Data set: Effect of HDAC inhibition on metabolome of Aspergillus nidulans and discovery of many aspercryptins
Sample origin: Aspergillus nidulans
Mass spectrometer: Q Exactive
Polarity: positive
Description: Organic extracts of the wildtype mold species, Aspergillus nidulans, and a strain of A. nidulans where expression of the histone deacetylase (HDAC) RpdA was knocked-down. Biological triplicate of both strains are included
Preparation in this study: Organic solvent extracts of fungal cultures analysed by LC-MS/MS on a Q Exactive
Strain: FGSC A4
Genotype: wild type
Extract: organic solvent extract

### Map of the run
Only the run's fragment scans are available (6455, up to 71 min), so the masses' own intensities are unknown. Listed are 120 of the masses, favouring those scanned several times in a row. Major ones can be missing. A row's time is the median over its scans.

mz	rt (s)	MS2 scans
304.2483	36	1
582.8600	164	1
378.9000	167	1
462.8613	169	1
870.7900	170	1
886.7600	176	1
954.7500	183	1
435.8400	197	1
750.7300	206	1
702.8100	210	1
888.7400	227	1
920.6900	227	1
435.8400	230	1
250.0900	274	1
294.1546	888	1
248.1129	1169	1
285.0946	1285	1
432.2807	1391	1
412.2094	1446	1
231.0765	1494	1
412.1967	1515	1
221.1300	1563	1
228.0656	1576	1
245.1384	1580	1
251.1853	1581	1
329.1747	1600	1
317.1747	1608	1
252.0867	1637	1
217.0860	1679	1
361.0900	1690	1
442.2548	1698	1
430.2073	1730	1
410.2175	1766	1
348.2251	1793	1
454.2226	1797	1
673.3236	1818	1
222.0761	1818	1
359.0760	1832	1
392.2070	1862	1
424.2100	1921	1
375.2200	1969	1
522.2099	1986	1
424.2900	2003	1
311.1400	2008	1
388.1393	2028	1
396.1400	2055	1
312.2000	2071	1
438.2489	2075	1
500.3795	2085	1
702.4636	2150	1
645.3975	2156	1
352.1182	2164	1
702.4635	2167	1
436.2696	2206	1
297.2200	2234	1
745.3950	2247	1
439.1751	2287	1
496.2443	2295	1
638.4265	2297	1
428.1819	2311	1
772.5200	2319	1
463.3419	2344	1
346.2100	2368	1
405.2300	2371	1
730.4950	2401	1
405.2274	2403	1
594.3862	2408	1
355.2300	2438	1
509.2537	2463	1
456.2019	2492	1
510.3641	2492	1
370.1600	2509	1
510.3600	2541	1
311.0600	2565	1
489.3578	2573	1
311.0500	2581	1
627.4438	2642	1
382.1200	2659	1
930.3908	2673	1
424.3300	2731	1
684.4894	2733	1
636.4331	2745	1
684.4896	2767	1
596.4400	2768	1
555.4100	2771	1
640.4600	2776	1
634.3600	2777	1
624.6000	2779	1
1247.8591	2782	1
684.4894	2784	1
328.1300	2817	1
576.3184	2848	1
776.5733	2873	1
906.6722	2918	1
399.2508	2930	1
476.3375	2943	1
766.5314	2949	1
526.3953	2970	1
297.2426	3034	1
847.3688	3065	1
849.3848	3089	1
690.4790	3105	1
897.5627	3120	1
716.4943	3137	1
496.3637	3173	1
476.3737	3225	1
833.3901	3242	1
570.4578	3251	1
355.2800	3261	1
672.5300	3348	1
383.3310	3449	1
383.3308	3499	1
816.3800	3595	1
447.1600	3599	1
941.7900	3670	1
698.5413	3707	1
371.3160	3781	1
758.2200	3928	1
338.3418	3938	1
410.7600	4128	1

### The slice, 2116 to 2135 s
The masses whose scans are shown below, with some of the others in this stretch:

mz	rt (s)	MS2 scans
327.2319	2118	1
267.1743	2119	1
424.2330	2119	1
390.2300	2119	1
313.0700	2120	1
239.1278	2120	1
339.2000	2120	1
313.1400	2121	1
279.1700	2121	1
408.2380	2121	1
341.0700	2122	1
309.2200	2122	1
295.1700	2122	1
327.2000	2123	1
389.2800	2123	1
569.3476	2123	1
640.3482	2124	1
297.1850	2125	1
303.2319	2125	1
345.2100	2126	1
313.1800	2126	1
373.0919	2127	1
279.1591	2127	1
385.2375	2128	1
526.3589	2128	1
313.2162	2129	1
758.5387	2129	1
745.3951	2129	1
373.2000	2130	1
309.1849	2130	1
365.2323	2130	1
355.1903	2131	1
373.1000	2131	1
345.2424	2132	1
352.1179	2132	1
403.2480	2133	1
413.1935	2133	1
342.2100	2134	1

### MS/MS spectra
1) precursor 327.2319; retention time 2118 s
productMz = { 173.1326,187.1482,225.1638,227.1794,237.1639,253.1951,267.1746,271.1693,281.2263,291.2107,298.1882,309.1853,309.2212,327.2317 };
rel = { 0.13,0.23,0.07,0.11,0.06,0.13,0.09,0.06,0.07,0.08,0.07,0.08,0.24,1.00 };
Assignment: Composition C22H31O2+; not identified further. (p = 1.00).
Peak formulas, by exact mass: 173.1326 = C13H17+ (loss of C9H14O2) | 187.1482 = C14H19+ (loss of C8H12O2) | 225.1638 = C17H21+ (loss of C5H10O2) | 227.1794 = C17H23+ (loss of C5H8O2) | 237.1639 = C18H21+ (loss of C4H10O2) | 253.1951 = C19H25+ (loss of C3H6O2) | 267.1746 = C19H23O+ (loss of C3H8O) | 271.1693 = C18H23O2+ (loss of C4H8) | 281.2263 = C21H29+ (loss of CH2O2) | 291.2107 = C22H27+ (loss of 2 H2O) | 309.2212 = C22H29O+ (loss of H2O) | 327.2317 = C22H31O2+ precursor

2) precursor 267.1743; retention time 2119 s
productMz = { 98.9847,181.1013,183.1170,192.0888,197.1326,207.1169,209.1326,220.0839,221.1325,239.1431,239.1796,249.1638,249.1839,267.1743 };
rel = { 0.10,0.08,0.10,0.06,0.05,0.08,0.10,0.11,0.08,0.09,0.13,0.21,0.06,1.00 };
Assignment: Composition C19H23O+; not identified further. (p = 0.99).
Peak formulas, by exact mass: 181.1013 = C14H13+ (loss of C5H10O) | 183.1170 = C14H15+ (loss of C5H8O) | 197.1326 = C15H17+ (loss of C4H6O) | 207.1169 = C16H15+ (loss of C3H8O) | 209.1326 = C16H17+ (loss of C3H6O) | 221.1325 = C17H17+ (loss of C2H6O) | 239.1431 = C17H19O+ (loss of C2H4) | 239.1796 = C18H23+ (loss of CO) | 249.1638 = C19H21+ (loss of H2O) | 267.1743 = C19H23O+ precursor

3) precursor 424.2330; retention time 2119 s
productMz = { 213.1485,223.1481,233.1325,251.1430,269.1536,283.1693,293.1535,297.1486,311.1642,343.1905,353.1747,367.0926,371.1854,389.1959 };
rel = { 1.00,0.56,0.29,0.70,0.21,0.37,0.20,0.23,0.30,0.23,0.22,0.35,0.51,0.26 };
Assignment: Likely formula C22H30O7 ([M+NH4]+, ion C22H34NO7+). (p = 0.96). Likely class: Prenol lipids.
Peak formulas, by exact mass: 213.1485 = C12H21O3+ | 223.1481 = C17H19+ | 233.1325 = C18H17+ | 283.1693 = C19H23O2+ | 293.1535 = C20H21O2+ | 297.1486 = C19H21O3+ | 311.1642 = C20H23O3+ | 343.1905 = C21H27O4+ | 353.1747 = C22H25O4+ | 371.1854 = C22H27O5+ (loss of 2 H2O + NH3) | 389.1959 = C22H29O6+ (loss of H2O + NH3)

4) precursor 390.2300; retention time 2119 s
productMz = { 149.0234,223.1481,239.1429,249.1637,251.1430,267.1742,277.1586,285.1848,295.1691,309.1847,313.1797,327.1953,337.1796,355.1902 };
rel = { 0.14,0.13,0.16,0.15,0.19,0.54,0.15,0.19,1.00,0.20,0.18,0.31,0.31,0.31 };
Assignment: Likely formula C22H28O5 ([M+NH4]+, ion C22H32NO5+). (p = 0.93).
Peak formulas, by exact mass: 149.0234 = C8H5O3+ | 223.1481 = C17H19+ (loss of C5H13NO5) | 239.1429 = C17H19O+ (loss of C5H13NO4) | 249.1637 = C19H21+ | 267.1742 = C19H23O+ (loss of C3H9NO4) | 277.1586 = C20H21O+ | 285.1848 = C19H25O2+ (loss of C3H7NO3) | 295.1691 = C20H23O2+ | 309.1847 = C21H25O2+ | 313.1797 = C20H25O3+ (loss of C2H7NO2) | 327.1953 = C21H27O3+ (loss of CH5NO2) | 337.1796 = C22H25O3+ (loss of 2 H2O + NH3) | 355.1902 = C22H27O4+ (loss of H2O + NH3)

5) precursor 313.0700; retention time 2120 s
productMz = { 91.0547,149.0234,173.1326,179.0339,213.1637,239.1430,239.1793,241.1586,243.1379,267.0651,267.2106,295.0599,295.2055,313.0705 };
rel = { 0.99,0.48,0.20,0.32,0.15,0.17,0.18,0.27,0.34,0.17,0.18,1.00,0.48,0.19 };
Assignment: Likely formula C17H12O6 ([M+H]+, ion C17H13O6+). (p = 0.75).
Peak formulas, by exact mass: 91.0547 = C7H7+ | 149.0234 = C8H5O3+ (loss of C9H8O3) | 179.0339 = C9H7O4+ (loss of C8H6O2) | 267.0651 = C16H11O4+ (loss of CH2O2) | 295.0599 = C17H11O5+ (loss of H2O) | 313.0705 = C17H13O6+ precursor

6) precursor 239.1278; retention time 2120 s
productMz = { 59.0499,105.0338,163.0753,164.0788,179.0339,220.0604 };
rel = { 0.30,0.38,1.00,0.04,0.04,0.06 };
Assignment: Likely formula C13H18O4 ([M+H]+, ion C13H19O4+). (p = 0.97).
Candidates for C13H18O4 [M+H]+, with the chance of each: 2-[2-(2-methoxyethoxy)ethoxy]-1-phenylethanone, COCCOCCOCC(=O)c1ccccc1, p=0.14 | 1-(2-hydroxypropoxy)propan-2-yl benzoate, CC(O)COCC(C)OC(=O)c1ccccc1, p=0.09 | none of these, p=0.77
Peak formulas, by exact mass: 59.0499 = C3H7O+ (loss of C10H12O3) | 105.0338 = C7H5O+ (loss of C6H14O3) | 163.0753 = C10H11O2+ (loss of C3H8O2)

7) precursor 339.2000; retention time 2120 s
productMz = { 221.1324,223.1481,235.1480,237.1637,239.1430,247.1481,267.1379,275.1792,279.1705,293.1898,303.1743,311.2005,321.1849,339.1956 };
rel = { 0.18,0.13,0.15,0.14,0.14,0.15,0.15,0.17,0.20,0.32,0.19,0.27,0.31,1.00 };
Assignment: No confident match or formula.

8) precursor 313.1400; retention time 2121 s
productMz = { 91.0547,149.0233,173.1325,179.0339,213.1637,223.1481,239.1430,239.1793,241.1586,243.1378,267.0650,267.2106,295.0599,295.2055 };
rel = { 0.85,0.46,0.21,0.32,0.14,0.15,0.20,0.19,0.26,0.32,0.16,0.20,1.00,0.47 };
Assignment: By mass alone: 173.1325 C13H17+, 91.0547 C7H7+. Often a marker: 91.0547 (benzyl or tropylium); isomers are possible.

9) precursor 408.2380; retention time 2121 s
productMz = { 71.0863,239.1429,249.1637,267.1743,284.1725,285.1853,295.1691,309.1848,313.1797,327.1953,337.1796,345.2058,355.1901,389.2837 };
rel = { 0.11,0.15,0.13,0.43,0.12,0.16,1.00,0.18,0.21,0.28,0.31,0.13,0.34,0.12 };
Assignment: Likely formula C22H30O6 ([M+NH4]+, ion C22H34NO6+). (p = 0.97).
Peak formulas, by exact mass: 71.0863 = C5H11+ | 249.1637 = C19H21+ | 267.1743 = C19H23O+ | 285.1853 = C19H25O2+ (loss of C3H9NO4) | 295.1691 = C20H23O2+ | 309.1848 = C21H25O2+ | 313.1797 = C20H25O3+ | 327.1953 = C21H27O3+ | 337.1796 = C22H25O3+ | 345.2058 = C21H29O4+ (loss of CH5NO2) | 355.1901 = C22H27O4+ (loss of 2 H2O + NH3)

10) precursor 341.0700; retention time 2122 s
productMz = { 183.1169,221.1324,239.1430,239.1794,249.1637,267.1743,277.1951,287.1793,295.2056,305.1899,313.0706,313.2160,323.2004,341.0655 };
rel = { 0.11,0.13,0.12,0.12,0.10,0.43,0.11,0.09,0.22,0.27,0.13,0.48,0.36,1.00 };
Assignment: No confident match or formula.

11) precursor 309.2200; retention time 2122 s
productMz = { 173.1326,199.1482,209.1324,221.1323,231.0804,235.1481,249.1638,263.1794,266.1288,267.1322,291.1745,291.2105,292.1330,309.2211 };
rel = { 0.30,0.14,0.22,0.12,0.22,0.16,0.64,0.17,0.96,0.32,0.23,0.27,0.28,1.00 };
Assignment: Best ion formula, uncertain: C22H29O+. Another ion of the same compound would help confirm this. (p = 0.67).
Peak formulas, by exact mass: 173.1326 = C13H17+ (loss of C9H12O) | 199.1482 = C15H19+ (loss of C7H10O) | 209.1324 = C16H17+ (loss of C6H12O) | 221.1323 = C17H17+ (loss of C5H12O) | 235.1481 = C18H19+ (loss of C4H10O) | 249.1638 = C19H21+ (loss of C3H8O) | 263.1794 = C20H23+ (loss of C2H6O) | 291.2105 = C22H27+ (loss of H2O) | 309.2211 = C22H29O+ precursor

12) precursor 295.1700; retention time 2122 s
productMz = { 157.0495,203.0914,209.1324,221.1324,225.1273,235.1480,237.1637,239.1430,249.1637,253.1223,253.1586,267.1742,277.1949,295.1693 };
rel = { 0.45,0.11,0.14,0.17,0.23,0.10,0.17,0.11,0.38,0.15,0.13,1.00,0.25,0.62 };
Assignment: Composition C20H23O2+; not identified further. (p = 0.99).
Peak formulas, by exact mass: 209.1324 = C16H17+ (loss of C4H6O2) | 221.1324 = C17H17+ (loss of C3H6O2) | 225.1273 = C16H17O+ (loss of C4H6O) | 235.1480 = C18H19+ (loss of C2H4O2) | 237.1637 = C18H21+ (loss of C2H2O2) | 239.1430 = C17H19O+ (loss of C3H4O) | 249.1637 = C19H21+ (loss of CH2O2) | 253.1223 = C17H17O2+ (loss of C3H6) | 253.1586 = C18H21O+ (loss of C2H2O) | 267.1742 = C19H23O+ (loss of CO) | 295.1693 = C20H23O2+ precursor

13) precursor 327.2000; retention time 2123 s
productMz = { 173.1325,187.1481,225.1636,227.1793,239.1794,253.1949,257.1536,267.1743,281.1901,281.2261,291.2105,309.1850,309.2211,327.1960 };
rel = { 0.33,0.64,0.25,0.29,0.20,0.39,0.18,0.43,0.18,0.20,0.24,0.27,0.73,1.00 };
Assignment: Reads as calcium adduct ion (CaC17H34NCl+). (p = 0.61)

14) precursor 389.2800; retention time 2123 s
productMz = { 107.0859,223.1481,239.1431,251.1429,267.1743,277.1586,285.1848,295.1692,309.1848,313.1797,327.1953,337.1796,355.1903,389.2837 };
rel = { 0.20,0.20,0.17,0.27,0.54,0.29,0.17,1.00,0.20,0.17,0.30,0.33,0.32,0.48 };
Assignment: By mass alone: 107.0859 C8H11+.

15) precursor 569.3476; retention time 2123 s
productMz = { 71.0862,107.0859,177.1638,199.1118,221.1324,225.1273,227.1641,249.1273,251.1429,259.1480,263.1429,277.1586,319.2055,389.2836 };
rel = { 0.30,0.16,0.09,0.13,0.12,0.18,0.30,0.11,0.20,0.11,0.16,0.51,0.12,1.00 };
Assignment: Likely formula C34H48O7 ([M+H]+, ion C34H49O7+). (p = 0.93). Likely class: Steroids and steroid derivatives.
Peak formulas, by exact mass: 71.0862 = C5H11+ | 107.0859 = C8H11+ | 177.1638 = C13H21+ | 199.1118 = C14H15O+ | 221.1324 = C17H17+ | 225.1273 = C16H17O+ | 227.1641 = C13H23O3+ | 249.1273 = C18H17O+ | 251.1429 = C18H19O+ | 259.1480 = C20H19+ | 263.1429 = C19H19O+ | 277.1586 = C20H21O+ | 319.2055 = C23H27O+ | 389.2836 = C28H37O+ (loss of C6H12O6)

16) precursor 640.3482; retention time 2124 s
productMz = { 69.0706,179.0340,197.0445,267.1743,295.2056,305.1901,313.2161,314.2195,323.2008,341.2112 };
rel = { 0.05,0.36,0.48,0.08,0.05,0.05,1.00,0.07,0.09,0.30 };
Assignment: Tentative formulas, best first: C36H50NO9+, score 0.51. If C36H50NO9+: fragment formulas: 341.2112 C22H29O3+, 323.2008 C22H27O2+, 313.2161 C21H29O2+, 305.1901 C22H25O+, 295.2056 C21H27O+, 267.1743 C19H23O+, 197.0445 C9H9O5+, 179.0340 C9H7O4+, 69.0706 C5H9+.

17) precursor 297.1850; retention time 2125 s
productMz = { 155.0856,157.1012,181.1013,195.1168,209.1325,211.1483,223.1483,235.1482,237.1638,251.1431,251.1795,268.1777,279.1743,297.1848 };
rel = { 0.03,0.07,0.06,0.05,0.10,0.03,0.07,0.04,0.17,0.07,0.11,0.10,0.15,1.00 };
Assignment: Composition C20H25O2+; not identified further. (p = 1.00).
Peak formulas, by exact mass: 155.0856 = C12H11+ (loss of C8H14O2) | 157.1012 = C12H13+ (loss of C8H12O2) | 181.1013 = C14H13+ (loss of C6H12O2) | 195.1168 = C15H15+ (loss of C5H10O2) | 209.1325 = C16H17+ (loss of C4H8O2) | 211.1483 = C16H19+ (loss of C4H6O2) | 223.1483 = C17H19+ (loss of C3H6O2) | 235.1482 = C18H19+ (loss of C2H6O2) | 237.1638 = C18H21+ (loss of C2H4O2) | 251.1431 = C18H19O+ (loss of C2H6O) | 251.1795 = C19H23+ (loss of CH2O2) | 279.1743 = C20H23O+ (loss of H2O) | 297.1848 = C20H25O2+ precursor

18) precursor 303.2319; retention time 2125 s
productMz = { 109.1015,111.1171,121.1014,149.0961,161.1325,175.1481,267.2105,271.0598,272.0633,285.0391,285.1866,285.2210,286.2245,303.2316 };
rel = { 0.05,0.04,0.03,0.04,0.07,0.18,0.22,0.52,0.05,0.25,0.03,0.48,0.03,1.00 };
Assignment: Composition C20H31O2+; not identified further. (p = 1.00).
Candidates for C20H30O2 [M+H]+, with the chance of each: Mibolerone, CC1CC2=CC(=O)CCC2C2CCC3(C)C(CCC3(C)O)C12, p=0.07 | CC(O)C1CCC2C3CCC4=CC(=O)CC4(C)C3CCC12C, p=0.06 | Norethandrolone, CCC1(O)CCC2C3CCC4=CC(=O)CCC4C3CCC21C, p=0.03 | none of these, p=0.84
Peak formulas, by exact mass: 109.1015 = C8H13+ (loss of C12H18O2) | 111.1171 = C8H15+ (loss of C12H16O2) | 121.1014 = C9H13+ (loss of C11H18O2) | 149.0961 = C10H13O+ (loss of C10H18O) | 161.1325 = C12H17+ (loss of C8H14O2) | 175.1481 = C13H19+ (loss of C7H12O2) | 267.2105 = C20H27+ (loss of 2 H2O) | 285.2210 = C20H29O+ (loss of H2O) | 303.2316 = C20H31O2+ precursor

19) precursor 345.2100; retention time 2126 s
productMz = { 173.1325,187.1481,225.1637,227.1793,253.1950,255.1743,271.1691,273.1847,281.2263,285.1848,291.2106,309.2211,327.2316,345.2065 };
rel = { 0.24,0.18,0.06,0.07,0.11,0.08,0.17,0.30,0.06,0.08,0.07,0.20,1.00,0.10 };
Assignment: Reads as calcium adduct ion (CaC17H36NOCl+). (p = 0.63)

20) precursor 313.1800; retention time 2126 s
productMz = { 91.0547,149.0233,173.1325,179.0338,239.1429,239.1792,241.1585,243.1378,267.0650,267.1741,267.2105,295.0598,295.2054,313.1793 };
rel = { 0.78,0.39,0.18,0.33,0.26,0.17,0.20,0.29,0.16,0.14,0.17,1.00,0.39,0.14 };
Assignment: Composition C20H25O3+; not identified further. (p = 0.99).
Peak formulas, by exact mass: 91.0547 = C7H7+ | 149.0233 = C8H5O3+ (loss of C12H20) | 173.1325 = C13H17+ (loss of C7H8O3) | 239.1429 = C17H19O+ (loss of C3H6O2) | 239.1792 = C18H23+ (loss of C2H2O3) | 241.1585 = C17H21O+ (loss of C3H4O2) | 243.1378 = C16H19O2+ (loss of C4H6O) | 267.1741 = C19H23O+ (loss of CH2O2) | 313.1793 = C20H25O3+ precursor

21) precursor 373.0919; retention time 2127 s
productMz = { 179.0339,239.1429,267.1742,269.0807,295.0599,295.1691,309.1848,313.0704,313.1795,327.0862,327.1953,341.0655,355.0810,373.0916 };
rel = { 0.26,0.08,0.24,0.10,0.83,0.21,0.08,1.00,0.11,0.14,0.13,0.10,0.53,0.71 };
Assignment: Likely formula C19H16O8 ([M+H]+, ion C19H17O8+). (p = 0.85).
Peak formulas, by exact mass: 179.0339 = C9H7O4+ (loss of C10H10O4) | 269.0807 = C16H13O4+ (loss of C3H4O4) | 295.0599 = C17H11O5+ (loss of C2H6O3) | 313.0704 = C17H13O6+ (loss of C2H4O2) | 327.0862 = C18H15O6+ (loss of CH2O2) | 341.0655 = C18H13O7+ (loss of CH4O) | 355.0810 = C19H15O7+ (loss of H2O) | 373.0916 = C19H17O8+ precursor

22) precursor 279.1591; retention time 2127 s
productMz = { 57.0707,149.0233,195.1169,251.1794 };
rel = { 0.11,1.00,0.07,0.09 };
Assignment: Likely formula C16H22O4 ([M+H]+, ion C16H23O4+). (p = 0.97).
Peak formulas, by exact mass: 57.0707 = C4H9+ | 149.0233 = C8H5O3+ (loss of C8H18O) | 195.1169 = C15H15+

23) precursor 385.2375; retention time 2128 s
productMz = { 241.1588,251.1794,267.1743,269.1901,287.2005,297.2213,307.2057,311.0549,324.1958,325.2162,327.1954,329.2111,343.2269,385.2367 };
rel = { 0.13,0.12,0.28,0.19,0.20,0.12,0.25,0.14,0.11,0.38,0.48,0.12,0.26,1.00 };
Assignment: Composition C24H33O4+; not identified further. (p = 0.99).
Peak formulas, by exact mass: 241.1588 = C17H21O+ (loss of C7H12O3) | 251.1794 = C19H23+ (loss of C5H10O4) | 267.1743 = C19H23O+ (loss of C5H10O3) | 269.1901 = C19H25O+ (loss of C5H8O3) | 287.2005 = C19H27O2+ (loss of C5H6O2) | 297.2213 = C21H29O+ (loss of C3H4O3) | 307.2057 = C22H27O+ (loss of C2H6O3) | 325.2162 = C22H29O2+ (loss of C2H4O2) | 327.1954 = C21H27O3+ (loss of C3H6O) | 329.2111 = C21H29O3+ (loss of C3H4O) | 343.2269 = C22H31O3+ (loss of C2H2O) | 385.2367 = C24H33O4+ precursor

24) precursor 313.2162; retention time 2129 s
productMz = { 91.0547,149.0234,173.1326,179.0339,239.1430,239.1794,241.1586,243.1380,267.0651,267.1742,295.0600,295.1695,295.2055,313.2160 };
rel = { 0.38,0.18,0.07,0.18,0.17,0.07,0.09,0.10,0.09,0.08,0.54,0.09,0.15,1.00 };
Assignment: Composition C21H29O2+; not identified further. (p = 0.95).
Peak formulas, by exact mass: 91.0547 = C7H7+ | 173.1326 = C13H17+ (loss of C8H12O2) | 239.1430 = C17H19O+ (loss of C4H10O) | 239.1794 = C18H23+ (loss of C3H6O2) | 241.1586 = C17H21O+ (loss of C4H8O) | 243.1380 = C16H19O2+ (loss of C5H10) | 267.1742 = C19H23O+ (loss of C2H6O) | 295.2055 = C21H27O+ (loss of H2O) | 313.2160 = C21H29O2+ precursor

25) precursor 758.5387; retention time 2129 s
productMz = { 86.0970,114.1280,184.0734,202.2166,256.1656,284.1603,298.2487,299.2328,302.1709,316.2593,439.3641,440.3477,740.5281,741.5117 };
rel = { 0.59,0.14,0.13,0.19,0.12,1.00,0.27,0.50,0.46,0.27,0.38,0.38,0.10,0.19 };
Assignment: [M+H]+ of C37H71N7O9; a weak lead is Aspercryptin A1, CCCCCCCCCCC(CO)NC(=O)C(CC(N)=O)NC(=O)C(CCCCCC)NC(=O)C(NC(=O)C(NC(=O)C(N)CO)C(C)O)C(C)CC or something close to it. (p = 0.51). Likely class: Carboxylic acids and derivatives.
Candidates for C37H71N7O9 [M+H]+, with the chance of each: Aspercryptin A1, CCCCCCCCCCC(CO)NC(=O)C(CC(N)=O)NC(=O)C(CCCCCC)NC(=O)C(NC(=O)C(NC(=O)C(N)CO)C(C)O)C(C)CC, p=0.41 | none of these, p=0.59
Peak formulas, by exact mass: 86.0970 = C5H12N+ | 114.1280 = C7H16N+ | 202.2166 = C12H28NO+ | 256.1656 = C12H22N3O3+ | 284.1603 = C13H22N3O4+ | 298.2487 = C16H32N3O2+ | 299.2328 = C16H31N2O3+ | 302.1709 = C13H24N3O5+ | 316.2593 = C16H34N3O3+ | 740.5281 = C37H70N7O8+ (loss of H2O) | 741.5117 = C37H69N6O9+ (loss of NH3)

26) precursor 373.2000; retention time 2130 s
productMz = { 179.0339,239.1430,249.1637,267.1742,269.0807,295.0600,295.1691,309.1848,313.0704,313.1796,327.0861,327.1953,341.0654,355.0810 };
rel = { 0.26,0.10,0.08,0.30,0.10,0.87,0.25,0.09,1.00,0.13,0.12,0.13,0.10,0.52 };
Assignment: Best ion formula, uncertain: C22H29O5+. Another ion of the same compound would help confirm this. Much of the strong signal is not assigned to this ion.

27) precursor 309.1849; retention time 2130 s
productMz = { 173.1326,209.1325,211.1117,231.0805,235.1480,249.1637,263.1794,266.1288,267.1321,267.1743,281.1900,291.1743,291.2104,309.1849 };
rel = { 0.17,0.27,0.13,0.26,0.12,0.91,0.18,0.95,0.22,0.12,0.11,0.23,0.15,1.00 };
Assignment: Best ion formula, uncertain: C21H25O2+. (p = 0.79).
Peak formulas, by exact mass: 173.1326 = C13H17+ (loss of C8H8O2) | 209.1325 = C16H17+ (loss of C5H8O2) | 211.1117 = C15H15O+ (loss of C6H10O) | 235.1480 = C18H19+ (loss of C3H6O2) | 249.1637 = C19H21+ (loss of C2H4O2) | 263.1794 = C20H23+ (loss of CH2O2) | 267.1743 = C19H23O+ (loss of C2H2O) | 281.1900 = C20H25O+ (loss of CO) | 291.1743 = C21H23O+ (loss of H2O) | 309.1849 = C21H25O2+ precursor

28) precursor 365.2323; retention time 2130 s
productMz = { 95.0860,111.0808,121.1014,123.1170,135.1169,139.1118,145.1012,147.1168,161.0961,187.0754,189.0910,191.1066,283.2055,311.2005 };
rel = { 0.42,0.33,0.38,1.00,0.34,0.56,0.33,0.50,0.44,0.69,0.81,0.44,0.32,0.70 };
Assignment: Likely formula C21H32O5 ([M+H]+, ion C21H33O5+). (p = 0.96).
Peak formulas, by exact mass: 95.0860 = C7H11+ | 111.0808 = C7H11O+ | 121.1014 = C9H13+ | 123.1170 = C9H15+ | 135.1169 = C10H15+ | 139.1118 = C9H15O+ | 145.1012 = C11H13+ | 147.1168 = C11H15+ | 161.0961 = C11H13O+ | 187.0754 = C12H11O2+ | 189.0910 = C12H13O2+ (loss of C9H20O3) | 191.1066 = C12H15O2+ (loss of C9H18O3) | 283.2055 = C20H27O+ | 311.2005 = C21H27O2+ (loss of 3 H2O)

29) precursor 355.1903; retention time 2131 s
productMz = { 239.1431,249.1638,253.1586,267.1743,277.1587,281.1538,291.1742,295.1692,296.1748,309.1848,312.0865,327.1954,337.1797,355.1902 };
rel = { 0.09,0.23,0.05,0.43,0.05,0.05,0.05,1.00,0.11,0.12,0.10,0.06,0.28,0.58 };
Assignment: Composition C22H27O4+; not identified further. (p = 1.00).
Peak formulas, by exact mass: 239.1431 = C17H19O+ (loss of C5H8O3) | 249.1638 = C19H21+ (loss of C3H6O4) | 253.1586 = C18H21O+ (loss of C4H6O3) | 267.1743 = C19H23O+ (loss of C3H4O3) | 277.1587 = C20H21O+ (loss of C2H6O3) | 281.1538 = C19H21O2+ (loss of C3H6O2) | 291.1742 = C21H23O+ (loss of CH2O2 + H2O) | 295.1692 = C20H23O2+ (loss of C2H4O2) | 309.1848 = C21H25O2+ (loss of CH2O2) | 327.1954 = C21H27O3+ (loss of CO) | 337.1797 = C22H25O3+ (loss of H2O) | 355.1902 = C22H27O4+ precursor

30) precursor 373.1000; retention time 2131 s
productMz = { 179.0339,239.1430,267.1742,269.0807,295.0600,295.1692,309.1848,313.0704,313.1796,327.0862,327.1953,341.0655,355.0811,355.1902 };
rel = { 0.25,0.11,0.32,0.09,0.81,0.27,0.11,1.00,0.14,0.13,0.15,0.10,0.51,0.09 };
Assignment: Reads as calcium adduct ion (CaC15H25O6S+). (p = 0.58)

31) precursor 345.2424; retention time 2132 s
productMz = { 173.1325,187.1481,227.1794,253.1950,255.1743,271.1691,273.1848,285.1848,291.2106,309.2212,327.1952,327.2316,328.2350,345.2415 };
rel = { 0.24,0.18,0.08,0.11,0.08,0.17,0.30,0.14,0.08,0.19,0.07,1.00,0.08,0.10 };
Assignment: Composition C22H33O3+; not identified further. This scan alone may not settle the call. (p = 0.91).
Peak formulas, by exact mass: 173.1325 = C13H17+ (loss of C9H16O3) | 187.1481 = C14H19+ (loss of C8H14O3) | 227.1794 = C17H23+ (loss of C5H10O3) | 253.1950 = C19H25+ (loss of C3H8O3) | 255.1743 = C18H23O+ (loss of C4H10O2) | 271.1691 = C18H23O2+ (loss of C4H10O) | 273.1848 = C18H25O2+ (loss of C4H8O) | 285.1848 = C19H25O2+ (loss of C3H8O) | 291.2106 = C22H27+ (loss of 3 H2O) | 309.2212 = C22H29O+ (loss of 2 H2O) | 327.2316 = C22H31O2+ (loss of H2O) | 345.2415 = C22H33O3+ precursor

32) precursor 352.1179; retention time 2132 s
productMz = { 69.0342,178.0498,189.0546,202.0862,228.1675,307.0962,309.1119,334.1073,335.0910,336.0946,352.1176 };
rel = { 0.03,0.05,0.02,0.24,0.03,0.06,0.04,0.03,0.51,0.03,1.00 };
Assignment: Composition C20H18NO5+; not identified further. (p = 0.94).
Peak formulas, by exact mass: 69.0342 = C4H5O+ | 178.0498 = C9H8NO3+ (loss of C11H10O2) | 189.0546 = C11H9O3+ (loss of C9H9NO2) | 202.0862 = C12H12NO2+ (loss of C8H6O3) | 307.0962 = C19H15O4+ (loss of CH3NO) | 309.1119 = C19H17O4+ (loss of HNCO) | 334.1073 = C20H16NO4+ (loss of H2O) | 335.0910 = C20H15O5+ (loss of NH3) | 352.1176 = C20H18NO5+ precursor

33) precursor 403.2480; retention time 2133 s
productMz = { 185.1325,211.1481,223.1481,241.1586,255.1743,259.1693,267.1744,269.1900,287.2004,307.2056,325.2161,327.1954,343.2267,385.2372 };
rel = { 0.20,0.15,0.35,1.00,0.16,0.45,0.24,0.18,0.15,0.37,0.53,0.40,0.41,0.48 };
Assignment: Composition C24H35O5+; not identified further. (p = 1.00).
Peak formulas, by exact mass: 185.1325 = C14H17+ | 211.1481 = C16H19+ (loss of C8H16O5) | 223.1481 = C17H19+ (loss of C7H16O5) | 241.1586 = C17H21O+ (loss of C7H14O4) | 255.1743 = C18H23O+ (loss of C6H12O4) | 259.1693 = C17H23O2+ (loss of C7H12O3) | 267.1744 = C19H23O+ (loss of C5H12O4) | 269.1900 = C19H25O+ (loss of C5H10O4) | 287.2004 = C19H27O2+ (loss of C5H8O3) | 307.2056 = C22H27O+ | 325.2161 = C22H29O2+ (loss of C2H6O3) | 327.1954 = C21H27O3+ (loss of C3H8O2) | 343.2267 = C22H31O3+ (loss of C2H4O2) | 385.2372 = C24H33O4+ (loss of H2O)

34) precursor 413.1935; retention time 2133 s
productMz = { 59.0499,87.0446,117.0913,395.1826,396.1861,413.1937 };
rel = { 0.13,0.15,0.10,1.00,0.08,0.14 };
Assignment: Best ion formula, uncertain: C22H30NaO6+. (p = 0.89).
Peak formulas, by exact mass: 59.0499 = C3H7O+ | 87.0446 = C4H7O2+ | 117.0913 = C6H13O2+ | 395.1826 = C22H28NaO5+ (loss of H2O) | 413.1937 = C22H30NaO6+ precursor

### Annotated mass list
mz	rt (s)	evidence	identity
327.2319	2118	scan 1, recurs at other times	C22H31O2+ (perhaps background, or a peak's tail)
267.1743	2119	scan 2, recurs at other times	C19H23O+ (perhaps background, or a peak's tail)
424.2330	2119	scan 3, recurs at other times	probably C22H30O7 [M+NH4]+ (perhaps background, or a peak's tail)
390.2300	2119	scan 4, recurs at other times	probably C22H28O5 [M+NH4]+ (perhaps background, or a peak's tail)
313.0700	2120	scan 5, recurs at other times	probably C17H12O6 [M+H]+ (perhaps background, or a peak's tail)
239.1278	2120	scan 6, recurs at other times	probably C13H18O4 [M+H]+ (perhaps background, or a peak's tail)
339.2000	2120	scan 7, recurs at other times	unassigned (perhaps background, or a peak's tail)
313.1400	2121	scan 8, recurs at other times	unassigned (perhaps background, or a peak's tail)
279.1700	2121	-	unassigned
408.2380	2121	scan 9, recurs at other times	probably C22H30O6 [M+NH4]+ (perhaps background, or a peak's tail)
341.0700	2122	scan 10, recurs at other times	unassigned (perhaps background, or a peak's tail)
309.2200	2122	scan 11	tentatively C22H29O+
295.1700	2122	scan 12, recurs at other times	C20H23O2+ (perhaps background, or a peak's tail)
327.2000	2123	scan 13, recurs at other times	probably a calcium adduct ion (perhaps background, or a peak's tail)
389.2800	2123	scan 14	unassigned
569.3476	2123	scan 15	probably C34H48O7 [M+H]+
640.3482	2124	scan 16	unassigned
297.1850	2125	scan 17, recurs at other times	C20H25O2+ (perhaps background, or a peak's tail)
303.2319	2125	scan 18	C20H31O2+
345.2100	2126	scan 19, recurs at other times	probably a calcium adduct ion (perhaps background, or a peak's tail)
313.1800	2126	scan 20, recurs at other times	C20H25O3+ (perhaps background, or a peak's tail)
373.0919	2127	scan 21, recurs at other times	probably C19H16O8 [M+H]+ (perhaps background, or a peak's tail)
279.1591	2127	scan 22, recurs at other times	probably C16H22O4 [M+H]+ (perhaps background, or a peak's tail)
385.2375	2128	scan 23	C24H33O4+
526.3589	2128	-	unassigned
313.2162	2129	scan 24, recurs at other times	C21H29O2+ (perhaps background, or a peak's tail)
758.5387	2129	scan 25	tentatively Aspercryptin A1 or an isomer, C37H71N7O9 [M+H]+
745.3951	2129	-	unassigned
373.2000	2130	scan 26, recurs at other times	tentatively C22H29O5+ (the spectrum may be mixed) (perhaps background, or a peak's tail)
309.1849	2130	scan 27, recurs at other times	tentatively C21H25O2+ (perhaps background, or a peak's tail)
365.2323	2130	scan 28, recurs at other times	probably C21H32O5 [M+H]+ (perhaps background, or a peak's tail)
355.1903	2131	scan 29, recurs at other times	C22H27O4+ (perhaps background, or a peak's tail)
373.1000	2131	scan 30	probably a calcium adduct ion
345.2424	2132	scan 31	probably C22H33O3+
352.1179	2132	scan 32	C20H18NO5+
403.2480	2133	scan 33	C24H35O5+
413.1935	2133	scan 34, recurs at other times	tentatively C22H30NaO6+ (perhaps background, or a peak's tail)
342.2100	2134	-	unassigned